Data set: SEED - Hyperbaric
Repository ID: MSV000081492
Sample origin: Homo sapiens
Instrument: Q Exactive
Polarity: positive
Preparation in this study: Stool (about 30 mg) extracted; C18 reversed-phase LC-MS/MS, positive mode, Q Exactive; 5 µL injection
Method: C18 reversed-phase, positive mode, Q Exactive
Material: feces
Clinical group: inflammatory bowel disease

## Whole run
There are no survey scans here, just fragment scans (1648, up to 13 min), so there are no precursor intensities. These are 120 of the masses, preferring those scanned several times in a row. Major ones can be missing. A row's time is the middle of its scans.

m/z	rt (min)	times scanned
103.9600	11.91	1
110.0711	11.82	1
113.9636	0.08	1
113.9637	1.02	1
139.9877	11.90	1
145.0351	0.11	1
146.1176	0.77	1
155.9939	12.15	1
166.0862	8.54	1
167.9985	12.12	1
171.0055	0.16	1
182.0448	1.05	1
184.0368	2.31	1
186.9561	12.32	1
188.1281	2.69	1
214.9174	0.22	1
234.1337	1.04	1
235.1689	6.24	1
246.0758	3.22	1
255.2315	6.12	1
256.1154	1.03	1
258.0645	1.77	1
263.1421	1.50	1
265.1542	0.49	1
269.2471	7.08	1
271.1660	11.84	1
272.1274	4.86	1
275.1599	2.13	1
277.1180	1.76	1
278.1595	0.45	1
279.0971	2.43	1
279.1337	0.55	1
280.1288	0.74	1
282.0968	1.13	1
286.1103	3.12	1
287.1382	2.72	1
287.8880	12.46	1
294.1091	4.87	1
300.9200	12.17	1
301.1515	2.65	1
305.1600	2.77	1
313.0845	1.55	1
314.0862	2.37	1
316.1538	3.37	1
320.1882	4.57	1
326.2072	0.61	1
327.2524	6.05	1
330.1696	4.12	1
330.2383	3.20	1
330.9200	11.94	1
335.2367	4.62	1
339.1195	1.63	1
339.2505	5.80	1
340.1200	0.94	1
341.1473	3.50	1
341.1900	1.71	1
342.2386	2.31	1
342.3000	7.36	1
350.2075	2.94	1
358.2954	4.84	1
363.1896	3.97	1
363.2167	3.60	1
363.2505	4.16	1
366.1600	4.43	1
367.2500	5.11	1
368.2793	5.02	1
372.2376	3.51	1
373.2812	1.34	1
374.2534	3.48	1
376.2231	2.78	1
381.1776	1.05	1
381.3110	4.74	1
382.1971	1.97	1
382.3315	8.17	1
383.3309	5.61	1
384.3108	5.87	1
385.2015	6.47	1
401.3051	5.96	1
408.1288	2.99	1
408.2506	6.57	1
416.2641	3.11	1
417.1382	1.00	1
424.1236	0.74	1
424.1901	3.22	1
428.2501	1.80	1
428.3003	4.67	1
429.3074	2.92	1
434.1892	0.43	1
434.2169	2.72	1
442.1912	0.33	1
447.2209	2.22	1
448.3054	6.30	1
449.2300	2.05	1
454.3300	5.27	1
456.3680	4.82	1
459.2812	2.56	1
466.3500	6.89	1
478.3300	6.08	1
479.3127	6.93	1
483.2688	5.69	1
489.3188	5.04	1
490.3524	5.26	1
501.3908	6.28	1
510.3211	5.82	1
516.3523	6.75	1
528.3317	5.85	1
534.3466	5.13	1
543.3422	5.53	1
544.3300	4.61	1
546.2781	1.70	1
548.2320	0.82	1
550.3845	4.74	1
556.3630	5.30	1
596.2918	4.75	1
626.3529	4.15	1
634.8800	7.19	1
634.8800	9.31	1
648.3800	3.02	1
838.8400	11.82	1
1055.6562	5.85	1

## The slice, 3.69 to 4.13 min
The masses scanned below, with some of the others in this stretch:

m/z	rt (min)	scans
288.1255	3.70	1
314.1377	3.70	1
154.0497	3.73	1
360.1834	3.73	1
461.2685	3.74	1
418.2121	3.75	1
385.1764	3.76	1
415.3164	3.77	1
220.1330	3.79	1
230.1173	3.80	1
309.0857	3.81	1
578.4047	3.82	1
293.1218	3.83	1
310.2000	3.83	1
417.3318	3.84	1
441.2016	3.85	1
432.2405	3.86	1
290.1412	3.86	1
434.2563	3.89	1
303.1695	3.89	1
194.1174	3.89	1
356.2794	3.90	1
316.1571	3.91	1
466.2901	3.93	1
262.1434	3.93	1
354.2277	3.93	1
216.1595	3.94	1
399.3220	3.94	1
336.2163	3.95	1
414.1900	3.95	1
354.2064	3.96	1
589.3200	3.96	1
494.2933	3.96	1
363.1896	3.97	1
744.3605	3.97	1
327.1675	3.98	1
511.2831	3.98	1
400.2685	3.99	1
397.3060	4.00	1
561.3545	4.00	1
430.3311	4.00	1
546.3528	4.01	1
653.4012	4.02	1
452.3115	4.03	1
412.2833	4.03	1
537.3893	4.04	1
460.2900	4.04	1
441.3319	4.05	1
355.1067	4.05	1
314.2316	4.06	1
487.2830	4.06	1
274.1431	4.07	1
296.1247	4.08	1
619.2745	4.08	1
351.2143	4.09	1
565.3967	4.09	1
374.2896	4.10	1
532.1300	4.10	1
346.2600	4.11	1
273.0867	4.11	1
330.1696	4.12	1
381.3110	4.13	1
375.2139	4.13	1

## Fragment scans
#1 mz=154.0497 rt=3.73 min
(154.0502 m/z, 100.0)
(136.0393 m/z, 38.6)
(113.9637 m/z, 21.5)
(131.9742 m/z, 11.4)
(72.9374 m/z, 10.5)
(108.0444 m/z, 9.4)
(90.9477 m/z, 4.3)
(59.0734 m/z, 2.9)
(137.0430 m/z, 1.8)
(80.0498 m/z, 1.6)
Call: [M+H]+ of C7H7NO3; a weak lead is 5-Aminosalicylic acid, Nc1ccc(O)c(C(=O)O)c1 or something close to it. Class: Benzene and substituted derivatives.
Possible structures for C7H7NO3 [M+H]+ (probability):
  5-Aminosalicylic acid, Nc1ccc(O)c(C(=O)O)c1 0.31
  2-Amino-5-hydroxybenzoic acid, Nc1ccc(O)cc1C(=O)O 0.05
  none of these 0.64
Assigned peaks:
  80.0498 = C5H6N+ (C2H2O3 lost)
  108.0444 = C6H6NO+ (CH2O2 lost)
  136.0393 = C7H6NO2+ (H2O lost)
  154.0502 = C7H8NO3+ (precursor)

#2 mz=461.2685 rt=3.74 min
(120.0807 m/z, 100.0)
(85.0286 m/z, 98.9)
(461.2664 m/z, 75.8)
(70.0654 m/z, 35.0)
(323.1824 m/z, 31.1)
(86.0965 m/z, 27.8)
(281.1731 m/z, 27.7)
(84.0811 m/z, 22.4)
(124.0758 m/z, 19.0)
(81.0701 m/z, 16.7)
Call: By mass alone: 124.0758 C7H10NO+, 120.0807 C8H10N+, 86.0965 C5H12N+, 85.0286 C4H5O2+, 84.0811 C5H10N+, 81.0701 C6H9+, 70.0654 C4H8N+.

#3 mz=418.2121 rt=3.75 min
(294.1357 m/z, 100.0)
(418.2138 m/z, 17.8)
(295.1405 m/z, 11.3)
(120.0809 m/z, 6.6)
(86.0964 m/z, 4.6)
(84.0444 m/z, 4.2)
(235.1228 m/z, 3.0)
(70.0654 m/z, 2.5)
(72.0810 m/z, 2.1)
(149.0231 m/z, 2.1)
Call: Tentative formulas, best first: C25H28N3O3+, score 0.73. The first would be C25H27N3O3 as [M+H]+. If C25H28N3O3+: fragments: 120.0809 C8H10N+, 86.0964 C5H12N+, 84.0444 C4H6NO+.

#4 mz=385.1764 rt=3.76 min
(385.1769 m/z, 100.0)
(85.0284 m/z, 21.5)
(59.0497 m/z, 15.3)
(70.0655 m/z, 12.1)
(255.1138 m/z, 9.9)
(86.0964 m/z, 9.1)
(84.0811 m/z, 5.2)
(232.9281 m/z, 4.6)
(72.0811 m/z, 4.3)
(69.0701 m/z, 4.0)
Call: By mass alone: 86.0964 C5H12N+, 85.0284 C4H5O2+, 84.0811 C5H10N+, 72.0811 C4H10N+, 70.0655 C4H8N+, 69.0701 C5H9+, 59.0497 C3H7O+.

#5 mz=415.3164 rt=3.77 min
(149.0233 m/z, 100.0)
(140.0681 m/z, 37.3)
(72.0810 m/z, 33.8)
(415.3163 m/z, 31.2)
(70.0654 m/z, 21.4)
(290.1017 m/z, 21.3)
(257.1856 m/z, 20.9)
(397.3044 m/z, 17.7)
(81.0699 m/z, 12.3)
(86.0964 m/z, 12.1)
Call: By mass alone: 86.0964 C5H12N+, 81.0699 C6H9+, 72.0810 C4H10N+, 70.0654 C4H8N+.

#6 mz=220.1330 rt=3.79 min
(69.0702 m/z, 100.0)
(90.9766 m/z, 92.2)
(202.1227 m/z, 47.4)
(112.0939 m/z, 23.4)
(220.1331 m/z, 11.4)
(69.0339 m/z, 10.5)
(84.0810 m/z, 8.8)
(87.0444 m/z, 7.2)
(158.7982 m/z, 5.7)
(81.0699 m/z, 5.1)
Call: Ion C13H18NO2+, likely [M+H]+ of C13H17NO2; structure open.
Assigned peaks:
  69.0339 = C4H5O+
  69.0702 = C5H9+
  81.0699 = C6H9+
  84.0810 = C5H10N+
  87.0444 = C4H7O2+
  202.1227 = C13H16NO+ (H2O lost)
  220.1331 = C13H18NO2+ (precursor)

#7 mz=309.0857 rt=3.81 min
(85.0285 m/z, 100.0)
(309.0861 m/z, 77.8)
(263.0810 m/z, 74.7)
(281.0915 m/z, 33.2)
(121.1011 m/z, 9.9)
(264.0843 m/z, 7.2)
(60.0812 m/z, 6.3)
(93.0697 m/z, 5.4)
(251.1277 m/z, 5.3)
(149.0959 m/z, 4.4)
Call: Best ion formula, uncertain: C17H13N2O4+. This scan alone may not settle the call.
Possible structures for C17H12N2O4 [M+H]+ (probability):
  Flazin, O=C(O)c1cc2c([nH]c3ccccc32)c(-c2ccc(CO)o2)n1 0.47
  none of these 0.53
Assigned peaks:
  85.0285 = C4H5O2+
  263.0810 = C16H11N2O2+ (CH2O2 lost)
  281.0915 = C16H13N2O3+ (CO lost)
  309.0861 = C17H13N2O4+ (precursor)

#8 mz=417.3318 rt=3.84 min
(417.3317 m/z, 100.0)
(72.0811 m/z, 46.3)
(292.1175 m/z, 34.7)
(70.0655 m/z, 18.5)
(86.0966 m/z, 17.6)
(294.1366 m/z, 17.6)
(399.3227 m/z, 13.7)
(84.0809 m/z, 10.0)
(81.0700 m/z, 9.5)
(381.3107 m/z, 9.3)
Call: Best ion formula, uncertain: C22H45N2O5+.
Assigned peaks:
  70.0655 = C4H8N+
  72.0811 = C4H10N+
  81.0700 = C6H9+
  84.0809 = C5H10N+
  86.0966 = C5H12N+
  381.3107 = C22H41N2O3+ (2 H2O lost)
  399.3227 = C22H43N2O4+ (H2O lost)
  417.3317 = C22H45N2O5+ (precursor)

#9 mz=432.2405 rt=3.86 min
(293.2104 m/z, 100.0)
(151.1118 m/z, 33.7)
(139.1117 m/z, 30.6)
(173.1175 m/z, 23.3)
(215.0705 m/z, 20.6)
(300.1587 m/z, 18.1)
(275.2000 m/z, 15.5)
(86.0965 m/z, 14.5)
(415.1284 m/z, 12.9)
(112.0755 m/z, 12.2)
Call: Ion C21H38NO6S+, likely [M+H]+ of C21H37NO6S; structure open.
Assigned peaks:
  86.0965 = C5H12N+
  112.0755 = C6H10NO+
  139.1117 = C9H15O+
  151.1118 = C10H15O+
  173.1175 = C9H17O3+
  215.0705 = C13H11O3+
  275.2000 = C18H27O2+
  293.2104 = C18H29O3+
  300.1587 = C18H22NO3+

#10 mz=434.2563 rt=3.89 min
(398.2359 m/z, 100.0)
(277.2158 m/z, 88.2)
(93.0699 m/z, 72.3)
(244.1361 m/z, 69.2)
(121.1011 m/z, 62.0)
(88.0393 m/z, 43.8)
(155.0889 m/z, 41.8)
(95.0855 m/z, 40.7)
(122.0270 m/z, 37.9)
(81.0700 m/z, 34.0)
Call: Ion C21H40NO6S+, likely [M+H]+ of C21H39NO6S; structure open.
Assigned peaks:
  81.0700 = C6H9+
  88.0393 = C3H6NO2+
  93.0699 = C7H9+
  95.0855 = C7H11+
  121.1011 = C9H13+
  122.0270 = C3H8NO2S+
  155.0889 = C9H15S+
  244.1361 = C12H22NO2S+
  277.2158 = C18H29O2+
  398.2359 = C21H36NO4S+ (2 H2O lost)

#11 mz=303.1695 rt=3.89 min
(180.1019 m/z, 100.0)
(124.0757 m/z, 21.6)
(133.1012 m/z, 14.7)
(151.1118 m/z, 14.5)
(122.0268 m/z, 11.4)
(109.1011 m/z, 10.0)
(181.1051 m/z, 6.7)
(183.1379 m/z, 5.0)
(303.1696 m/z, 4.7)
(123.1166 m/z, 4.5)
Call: Best ion formula, uncertain: C17H23N2O3+.
Assigned peaks:
  109.1011 = C8H13+
  123.1166 = C9H15+
  124.0757 = C7H10NO+
  133.1012 = C10H13+
  151.1118 = C10H15O+
  180.1019 = C10H14NO2+
  183.1379 = C11H19O2+
  303.1696 = C17H23N2O3+ (precursor)

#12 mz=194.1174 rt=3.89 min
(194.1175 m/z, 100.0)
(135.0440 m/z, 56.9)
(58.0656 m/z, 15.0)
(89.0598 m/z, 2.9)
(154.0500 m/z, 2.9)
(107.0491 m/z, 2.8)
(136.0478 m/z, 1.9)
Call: Tentatively (4-carboxyphenyl)methyl-trimethylazanium, C[N+](C)(C)Cc1ccc(C(=O)O)cc1 (C11H16NO2, [M]+).
Possible structures for C11H16NO2 [M]+ (probability):
  (4-carboxyphenyl)methyl-trimethylazanium, C[N+](C)(C)Cc1ccc(C(=O)O)cc1 0.58
  (3-carboxyphenyl)methyl-trimethylazanium, C[N+](C)(C)Cc1cccc(C(=O)O)c1 0.06
  none of these 0.36
Assigned peaks:
  58.0656 = C3H8N+
  107.0491 = C7H7O+ (C4H9NO lost)
  135.0440 = C8H7O2+ (C3H9N lost)
  194.1175 = C11H16NO2+ (precursor)

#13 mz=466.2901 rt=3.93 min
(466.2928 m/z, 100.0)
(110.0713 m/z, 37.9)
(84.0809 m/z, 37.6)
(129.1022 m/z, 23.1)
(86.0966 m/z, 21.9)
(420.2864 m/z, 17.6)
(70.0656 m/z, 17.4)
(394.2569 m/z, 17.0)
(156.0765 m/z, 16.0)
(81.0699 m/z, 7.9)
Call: Best ion formula, uncertain: C24H40N3O6+.
Assigned peaks:
  70.0656 = C4H8N+
  81.0699 = C6H9+
  84.0809 = C5H10N+
  86.0966 = C5H12N+
  110.0713 = C5H8N3+
  129.1022 = C6H13N2O+
  156.0765 = C6H10N3O2+
  420.2864 = C23H38N3O4+ (CH2O2 lost)
  466.2928 = C24H40N3O6+ (precursor)

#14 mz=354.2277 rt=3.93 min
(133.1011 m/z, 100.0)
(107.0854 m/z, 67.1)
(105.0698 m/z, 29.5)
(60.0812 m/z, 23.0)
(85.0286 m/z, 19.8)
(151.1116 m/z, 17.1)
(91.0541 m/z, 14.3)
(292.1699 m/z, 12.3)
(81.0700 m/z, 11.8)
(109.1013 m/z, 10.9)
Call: Ion C19H32NO5+, likely [M+H]+ of C19H31NO5; structure open. Class: Fatty Acyls.
Possible structures for C19H31NO5 [M+H]+ (probability):
  CCC=CCC1C(=O)CCC1CC(=O)OC(CC(=O)[O-])C[N+](C)(C)C (in silico) 0.18
  none of these 0.82
Assigned peaks:
  60.0812 = C3H10N+
  81.0700 = C6H9+
  85.0286 = C4H5O2+
  91.0541 = C7H7+
  105.0698 = C8H9+
  107.0854 = C8H11+
  109.1013 = C8H13+
  133.1011 = C10H13+
  151.1116 = C10H15O+

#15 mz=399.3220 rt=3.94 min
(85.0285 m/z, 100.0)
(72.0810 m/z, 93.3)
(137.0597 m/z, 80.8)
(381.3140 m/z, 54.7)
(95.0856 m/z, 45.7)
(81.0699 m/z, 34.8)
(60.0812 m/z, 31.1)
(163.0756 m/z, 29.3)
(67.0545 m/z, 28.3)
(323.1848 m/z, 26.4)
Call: Tentative formulas, best first: C22H43N2O4+, score 0.89. The first would be C22H42N2O4 as [M+H]+. If C22H43N2O4+: fragments: 163.0756 C10H11O2+, 137.0597 C8H9O2+, 95.0856 C7H11+, 85.0285 C4H5O2+, 81.0699 C6H9+, 72.0810 C4H10N+, 67.0545 C5H7+, 60.0812 C3H10N+.

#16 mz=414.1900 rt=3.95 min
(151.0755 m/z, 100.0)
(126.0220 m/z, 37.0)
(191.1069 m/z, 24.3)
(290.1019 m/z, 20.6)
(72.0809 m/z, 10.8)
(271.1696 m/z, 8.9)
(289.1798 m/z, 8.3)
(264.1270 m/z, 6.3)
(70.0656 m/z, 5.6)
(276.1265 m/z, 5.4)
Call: By mass alone: 72.0809 C4H10N+, 70.0656 C4H8N+.

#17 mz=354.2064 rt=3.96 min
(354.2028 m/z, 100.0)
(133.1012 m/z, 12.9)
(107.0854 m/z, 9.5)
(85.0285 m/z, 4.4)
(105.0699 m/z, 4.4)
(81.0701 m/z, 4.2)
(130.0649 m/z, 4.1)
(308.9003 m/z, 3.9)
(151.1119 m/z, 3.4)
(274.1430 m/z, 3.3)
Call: Tentative formulas, best first: C22H28NO3+, score 0.86. The first would be C22H27NO3 as [M+H]+. If C22H28NO3+: fragment formulas: 274.1430 C16H20NO3+, 151.1119 C10H15O+, 133.1012 C10H13+, 130.0649 C9H8N+, 107.0854 C8H11+, 105.0699 C8H9+, 85.0285 C4H5O2+, 81.0701 C6H9+.

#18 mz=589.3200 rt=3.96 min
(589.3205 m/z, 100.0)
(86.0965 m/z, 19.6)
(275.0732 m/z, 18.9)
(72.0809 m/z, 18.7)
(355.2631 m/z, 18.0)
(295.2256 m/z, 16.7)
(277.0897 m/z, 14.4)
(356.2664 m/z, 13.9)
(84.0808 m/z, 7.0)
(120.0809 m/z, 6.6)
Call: By mass alone: 120.0809 C8H10N+, 86.0965 C5H12N+, 84.0808 C5H10N+, 72.0809 C4H10N+.

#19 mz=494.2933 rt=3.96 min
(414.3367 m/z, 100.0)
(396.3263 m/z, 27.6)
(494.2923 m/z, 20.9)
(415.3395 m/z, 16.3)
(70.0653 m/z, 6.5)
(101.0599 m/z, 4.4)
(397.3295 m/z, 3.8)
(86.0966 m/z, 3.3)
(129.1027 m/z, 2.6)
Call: Best ion formula, uncertain: C27H44NO5S+.
Assigned peaks:
  70.0653 = C4H8N+
  101.0599 = C5H9O2+
  396.3263 = C27H42NO+ (H2O4S lost)
  414.3367 = C27H44NO2+ (SO3 lost)
  494.2923 = C27H44NO5S+ (precursor)

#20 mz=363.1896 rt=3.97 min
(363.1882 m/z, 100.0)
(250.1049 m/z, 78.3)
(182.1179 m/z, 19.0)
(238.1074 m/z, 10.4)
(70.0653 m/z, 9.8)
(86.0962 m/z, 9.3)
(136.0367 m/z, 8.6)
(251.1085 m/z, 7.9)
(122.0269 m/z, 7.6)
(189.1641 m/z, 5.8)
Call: By mass alone: 86.0962 C5H12N+, 70.0653 C4H8N+.

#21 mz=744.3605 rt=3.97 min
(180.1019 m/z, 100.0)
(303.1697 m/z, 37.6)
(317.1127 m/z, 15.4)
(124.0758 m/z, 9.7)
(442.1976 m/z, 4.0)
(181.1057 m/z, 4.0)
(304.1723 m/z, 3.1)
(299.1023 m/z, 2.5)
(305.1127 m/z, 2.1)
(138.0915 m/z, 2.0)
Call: Tentative formulas, best first: C43H51N3NaO7+, score 0.18. By mass alone: 124.0758 C7H10NO+.

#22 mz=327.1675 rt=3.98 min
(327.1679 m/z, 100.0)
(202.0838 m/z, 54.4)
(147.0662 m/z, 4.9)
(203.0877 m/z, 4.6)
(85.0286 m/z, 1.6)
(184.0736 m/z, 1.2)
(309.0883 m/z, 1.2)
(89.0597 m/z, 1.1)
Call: Best ion formula, uncertain: C17H24N2NaO3+.
Assigned peaks:
  202.0838 = C10H13NNaO2+
  327.1679 = C17H24N2NaO3+ (precursor)

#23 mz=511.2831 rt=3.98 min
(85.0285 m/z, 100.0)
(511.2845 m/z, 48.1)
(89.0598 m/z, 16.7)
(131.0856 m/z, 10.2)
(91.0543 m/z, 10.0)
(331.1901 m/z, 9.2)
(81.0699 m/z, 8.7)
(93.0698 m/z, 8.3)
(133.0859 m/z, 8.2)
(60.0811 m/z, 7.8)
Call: Tentative formulas, best first: C26H43N2O6S+, score 0.70. If C26H43N2O6S+: assigned product ions: 331.1901 C20H27O4+, 131.0856 C10H11+, 93.0698 C7H9+, 91.0543 C7H7+, 85.0285 C4H5O2+, 81.0699 C6H9+, 60.0811 C3H10N+.

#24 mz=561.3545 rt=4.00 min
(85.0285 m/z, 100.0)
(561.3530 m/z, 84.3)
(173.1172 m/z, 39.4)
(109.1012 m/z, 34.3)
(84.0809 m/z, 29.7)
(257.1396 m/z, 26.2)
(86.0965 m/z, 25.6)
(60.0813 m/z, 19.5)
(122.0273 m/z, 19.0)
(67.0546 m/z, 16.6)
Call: By mass alone: 173.1172 C9H17O3+, 109.1012 C8H13+, 86.0965 C5H12N+, 85.0285 C4H5O2+, 84.0809 C5H10N+, 67.0546 C5H7+, 60.0813 C3H10N+.

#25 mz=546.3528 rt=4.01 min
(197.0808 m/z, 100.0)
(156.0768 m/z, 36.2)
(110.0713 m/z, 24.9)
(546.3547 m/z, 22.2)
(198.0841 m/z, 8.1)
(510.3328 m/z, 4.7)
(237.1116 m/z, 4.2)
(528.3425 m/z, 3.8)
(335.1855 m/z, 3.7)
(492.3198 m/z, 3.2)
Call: Ion C30H48N3O6+, likely [M+H]+ of C30H47N3O6; structure open.
Assigned peaks:
  110.0713 = C5H8N3+
  156.0768 = C6H10N3O2+
  197.0808 = C10H13O4+
  237.1116 = C13H17O4+
  510.3328 = C30H44N3O4+ (2 H2O lost)
  546.3547 = C30H48N3O6+ (precursor)

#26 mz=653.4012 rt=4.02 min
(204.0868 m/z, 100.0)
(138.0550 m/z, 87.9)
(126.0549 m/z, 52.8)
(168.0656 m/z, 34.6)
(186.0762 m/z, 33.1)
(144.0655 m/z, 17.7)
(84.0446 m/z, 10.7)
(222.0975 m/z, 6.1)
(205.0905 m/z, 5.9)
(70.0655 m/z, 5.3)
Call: [M+H]+ of C34H56N2O10; a weak lead is CC(=O)NC1C(OC2CCC3(C)C(C2)CC(O)C2C3CCC3(C)C(C(C)CCC(=O)NCC(=O)O)CCC23)OC(CO)C(O)C1O or something close to it. Class: Steroids and steroid derivatives.
Assigned peaks:
  70.0655 = C4H8N+
  84.0446 = C4H6NO+
  126.0549 = C6H8NO2+
  138.0550 = C7H8NO2+
  144.0655 = C6H10NO3+
  168.0656 = C8H10NO3+
  186.0762 = C8H12NO4+
  204.0868 = C8H14NO5+
  222.0975 = C8H16NO6+

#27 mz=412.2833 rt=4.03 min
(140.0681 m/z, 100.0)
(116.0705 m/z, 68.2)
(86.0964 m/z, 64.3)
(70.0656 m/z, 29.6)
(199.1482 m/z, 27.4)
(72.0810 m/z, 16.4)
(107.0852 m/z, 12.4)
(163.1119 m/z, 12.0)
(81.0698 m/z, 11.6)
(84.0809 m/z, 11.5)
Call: Best ion formula, uncertain: C26H38NO3+. This scan alone may not settle the call.
Assigned peaks:
  70.0656 = C4H8N+
  72.0810 = C4H10N+
  81.0698 = C6H9+
  84.0809 = C5H10N+
  86.0964 = C5H12N+
  107.0852 = C8H11+
  116.0705 = C5H10NO2+
  163.1119 = C11H15O+
  199.1482 = C15H19+

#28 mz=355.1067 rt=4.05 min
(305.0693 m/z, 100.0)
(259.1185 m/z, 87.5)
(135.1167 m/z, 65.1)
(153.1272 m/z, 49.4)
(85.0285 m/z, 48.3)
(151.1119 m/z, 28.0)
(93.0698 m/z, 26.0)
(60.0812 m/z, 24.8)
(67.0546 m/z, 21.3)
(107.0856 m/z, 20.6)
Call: Ion C14H19N4O5S+, likely [M+H]+ of C14H18N4O5S; structure open. This scan alone may not settle the call.
Assigned peaks:
  60.0812 = C3H10N+
  67.0546 = C5H7+
  85.0285 = C4H5O2+
  93.0698 = C7H9+
  107.0856 = C8H11+
  135.1167 = C10H15+
  151.1119 = C10H15O+
  153.1272 = C10H17O+
  259.1185 = C13H15N4O2+ (CH4O3S lost)
  305.0693 = C13H13N4O3S+

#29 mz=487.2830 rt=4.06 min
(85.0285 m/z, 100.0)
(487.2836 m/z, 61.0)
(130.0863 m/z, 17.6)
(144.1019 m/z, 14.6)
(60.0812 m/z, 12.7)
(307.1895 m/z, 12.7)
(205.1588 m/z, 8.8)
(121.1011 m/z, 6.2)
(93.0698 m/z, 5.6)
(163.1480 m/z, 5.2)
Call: Tentative formulas, best first: C24H43N2O6S+, score 0.65. If C24H43N2O6S+: peaks explained: 307.1895 C18H27O4+, 205.1588 C14H21O+, 163.1480 C12H19+, 144.1019 C7H14NO2+, 130.0863 C6H12NO2+, 121.1011 C9H13+, 93.0698 C7H9+, 85.0285 C4H5O2+, 60.0812 C3H10N+.

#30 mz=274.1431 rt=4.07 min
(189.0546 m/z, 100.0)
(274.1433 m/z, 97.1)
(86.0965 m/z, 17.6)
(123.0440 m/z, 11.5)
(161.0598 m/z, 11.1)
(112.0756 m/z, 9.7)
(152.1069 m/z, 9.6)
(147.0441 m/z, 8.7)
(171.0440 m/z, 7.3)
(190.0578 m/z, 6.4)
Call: Tentatively O=C(C=CC=Cc1ccc(O)c(O)c1)N1CCCCC1 (C16H19NO3, [M+H]+). Class: Piperidines.
Possible structures for C16H19NO3 [M+H]+ (probability):
  O=C(C=CC=Cc1ccc(O)c(O)c1)N1CCCCC1 0.66
  none of these 0.34
Assigned peaks:
  86.0965 = C5H12N+
  112.0756 = C6H10NO+
  123.0440 = C7H7O2+
  147.0441 = C9H7O2+
  152.1069 = C9H14NO+
  161.0598 = C10H9O2+
  171.0440 = C11H7O2+
  189.0546 = C11H9O3+ (C5H11N lost)
  274.1433 = C16H20NO3+ (precursor)

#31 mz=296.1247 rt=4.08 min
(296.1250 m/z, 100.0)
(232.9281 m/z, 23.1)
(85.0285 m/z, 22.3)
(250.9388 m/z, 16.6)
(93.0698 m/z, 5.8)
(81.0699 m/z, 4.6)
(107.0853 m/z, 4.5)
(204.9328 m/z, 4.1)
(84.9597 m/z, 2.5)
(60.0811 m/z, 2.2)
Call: Elutes with scan 30, and together they fit one molecule, C16H19NO3, as [M+H]+ there and [M+Na]+ here. So this ion is probably C16H19NNaO3+.

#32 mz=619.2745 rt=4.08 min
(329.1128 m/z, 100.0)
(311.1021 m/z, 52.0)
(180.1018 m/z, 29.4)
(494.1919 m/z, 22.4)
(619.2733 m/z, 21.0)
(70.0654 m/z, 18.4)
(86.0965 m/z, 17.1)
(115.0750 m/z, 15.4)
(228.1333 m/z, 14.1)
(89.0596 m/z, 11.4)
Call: Ion C33H39N4O8+, likely [M+H]+ of C33H38N4O8; structure open. Class: Tetrapyrroles and derivatives.
Assigned peaks:
  70.0654 = C4H8N+
  86.0965 = C5H12N+
  115.0750 = C6H11O2+
  180.1018 = C10H14NO2+
  228.1333 = C10H18N3O3+
  311.1021 = C17H15N2O4+
  329.1128 = C17H17N2O5+
  494.1919 = C26H28N3O7+
  619.2733 = C33H39N4O8+ (precursor)

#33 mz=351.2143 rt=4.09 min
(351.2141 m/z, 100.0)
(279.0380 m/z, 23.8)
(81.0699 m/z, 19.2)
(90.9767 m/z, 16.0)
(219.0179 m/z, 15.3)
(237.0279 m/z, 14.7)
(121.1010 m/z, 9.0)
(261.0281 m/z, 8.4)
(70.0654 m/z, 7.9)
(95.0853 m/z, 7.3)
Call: By mass alone: 121.1010 C9H13+, 95.0853 C7H11+, 81.0699 C6H9+, 70.0654 C4H8N+.

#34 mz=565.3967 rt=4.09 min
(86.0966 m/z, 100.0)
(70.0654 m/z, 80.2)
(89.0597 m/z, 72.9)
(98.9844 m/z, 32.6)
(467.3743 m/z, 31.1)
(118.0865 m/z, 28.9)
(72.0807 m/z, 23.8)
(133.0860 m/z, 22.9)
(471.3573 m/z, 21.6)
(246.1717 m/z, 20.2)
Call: Best ion formula, uncertain: C30H53N4O6+. This scan alone may not settle the call.
Assigned peaks:
  70.0654 = C4H8N+
  72.0807 = C4H10N+
  86.0966 = C5H12N+
  118.0865 = C5H12NO2+
  246.1717 = C15H22N2O+•
  471.3573 = C29H47N2O3+ (CH6N2O3 lost)

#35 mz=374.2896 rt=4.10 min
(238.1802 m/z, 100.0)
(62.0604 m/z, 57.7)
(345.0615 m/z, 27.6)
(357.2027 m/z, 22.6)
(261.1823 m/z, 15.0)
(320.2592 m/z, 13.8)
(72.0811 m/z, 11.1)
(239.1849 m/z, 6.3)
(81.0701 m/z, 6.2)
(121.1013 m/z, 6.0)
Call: Best ion formula, uncertain: C20H40NO5+. Another ion of the same compound would help confirm this. Some main peaks are unassigned, so the spectrum may be mixed.

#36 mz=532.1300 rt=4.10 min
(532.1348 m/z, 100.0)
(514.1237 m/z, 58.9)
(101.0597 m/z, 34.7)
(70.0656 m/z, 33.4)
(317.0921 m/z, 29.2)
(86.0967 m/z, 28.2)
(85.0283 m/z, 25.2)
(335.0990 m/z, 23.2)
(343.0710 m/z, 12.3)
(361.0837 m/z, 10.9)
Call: By mass alone: 101.0597 C5H9O2+, 86.0967 C5H12N+, 85.0283 C4H5O2+, 70.0656 C4H8N+.

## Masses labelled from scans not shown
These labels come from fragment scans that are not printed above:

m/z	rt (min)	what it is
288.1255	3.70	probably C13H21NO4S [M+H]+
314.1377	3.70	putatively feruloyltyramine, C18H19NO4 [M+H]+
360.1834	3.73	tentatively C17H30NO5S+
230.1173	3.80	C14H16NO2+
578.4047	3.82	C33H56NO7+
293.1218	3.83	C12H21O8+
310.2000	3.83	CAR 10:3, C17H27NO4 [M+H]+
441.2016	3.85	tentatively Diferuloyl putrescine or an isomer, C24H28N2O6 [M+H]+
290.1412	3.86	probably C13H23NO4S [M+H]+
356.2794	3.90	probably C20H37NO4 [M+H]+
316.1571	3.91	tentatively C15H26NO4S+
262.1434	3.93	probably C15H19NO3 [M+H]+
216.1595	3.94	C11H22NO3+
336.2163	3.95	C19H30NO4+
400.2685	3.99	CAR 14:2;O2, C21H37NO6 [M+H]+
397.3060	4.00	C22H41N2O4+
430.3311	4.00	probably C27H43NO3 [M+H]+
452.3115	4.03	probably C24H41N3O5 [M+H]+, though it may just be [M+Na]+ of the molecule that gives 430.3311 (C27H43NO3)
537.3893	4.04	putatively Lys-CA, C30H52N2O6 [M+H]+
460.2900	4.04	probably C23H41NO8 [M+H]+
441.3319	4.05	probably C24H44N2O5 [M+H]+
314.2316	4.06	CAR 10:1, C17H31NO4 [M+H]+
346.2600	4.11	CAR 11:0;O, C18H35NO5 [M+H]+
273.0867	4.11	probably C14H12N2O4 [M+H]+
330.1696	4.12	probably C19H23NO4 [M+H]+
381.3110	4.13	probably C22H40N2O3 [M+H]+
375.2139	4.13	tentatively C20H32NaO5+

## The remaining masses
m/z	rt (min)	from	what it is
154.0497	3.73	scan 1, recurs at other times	tentatively 5-Aminosalicylic acid or an isomer, C7H7NO3 [M+H]+ (perhaps background, or a peak's tail)
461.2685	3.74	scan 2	unknown
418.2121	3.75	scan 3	unknown
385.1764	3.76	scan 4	unknown
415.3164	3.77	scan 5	unknown
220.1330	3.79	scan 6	probably C13H17NO2 [M+H]+
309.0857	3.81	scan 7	tentatively C17H13N2O4+
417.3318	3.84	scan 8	tentatively C22H45N2O5+
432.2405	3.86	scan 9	probably C21H37NO6S [M+H]+
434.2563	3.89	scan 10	probably C21H39NO6S [M+H]+
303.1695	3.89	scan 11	tentatively C17H23N2O3+
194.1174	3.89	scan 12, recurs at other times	tentatively (4-carboxyphenyl)methyl-trimethylazanium, C11H16NO2 [M]+, usually a lab contaminant (perhaps background, or a peak's tail)
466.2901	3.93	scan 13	tentatively C24H40N3O6+
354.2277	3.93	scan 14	probably C19H31NO5 [M+H]+
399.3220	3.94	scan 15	unknown
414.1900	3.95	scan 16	unknown
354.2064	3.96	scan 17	unknown
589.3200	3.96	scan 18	unknown
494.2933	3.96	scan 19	tentatively C27H44NO5S+
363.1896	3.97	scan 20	unknown
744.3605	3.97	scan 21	unknown
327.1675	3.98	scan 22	tentatively C17H24N2NaO3+
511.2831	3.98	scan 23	unknown
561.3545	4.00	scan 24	unknown
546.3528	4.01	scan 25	probably C30H47N3O6 [M+H]+
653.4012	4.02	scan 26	tentatively CC(=O)NC1C(OC2CCC3(C)C(C2)CC(O)C2C3CCC3(C)C(C(C)CCC(=O)NCC(=O)O)CCC23)OC(CO)C(O)C1O or an isomer, C34H56N2O10 [M+H]+
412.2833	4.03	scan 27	tentatively C26H38NO3+
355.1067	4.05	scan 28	probably C14H18N4O5S [M+H]+
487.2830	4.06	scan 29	unknown
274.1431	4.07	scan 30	tentatively O=C(C=CC=Cc1ccc(O)c(O)c1)N1CCCCC1, C16H19NO3 [M+H]+
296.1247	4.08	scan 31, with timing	probably [M+Na]+ of the molecule that gives 274.1431 (tentatively O=C(C=CC=Cc1ccc(O)c(O)c1)N1CCCCC1)
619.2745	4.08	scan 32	probably C33H38N4O8 [M+H]+
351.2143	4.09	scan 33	unknown
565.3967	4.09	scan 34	tentatively C30H53N4O6+
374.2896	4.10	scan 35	tentatively C20H40NO5+ (the spectrum may be mixed)
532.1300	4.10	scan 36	unknown

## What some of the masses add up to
- At 4.07 min, 2 masses probably come from one molecule, tentatively O=C(C=CC=Cc1ccc(O)c(O)c1)N1CCCCC1 (C16H19NO3): 274.1431 [M+H]+ and 296.1247 [M+Na]+.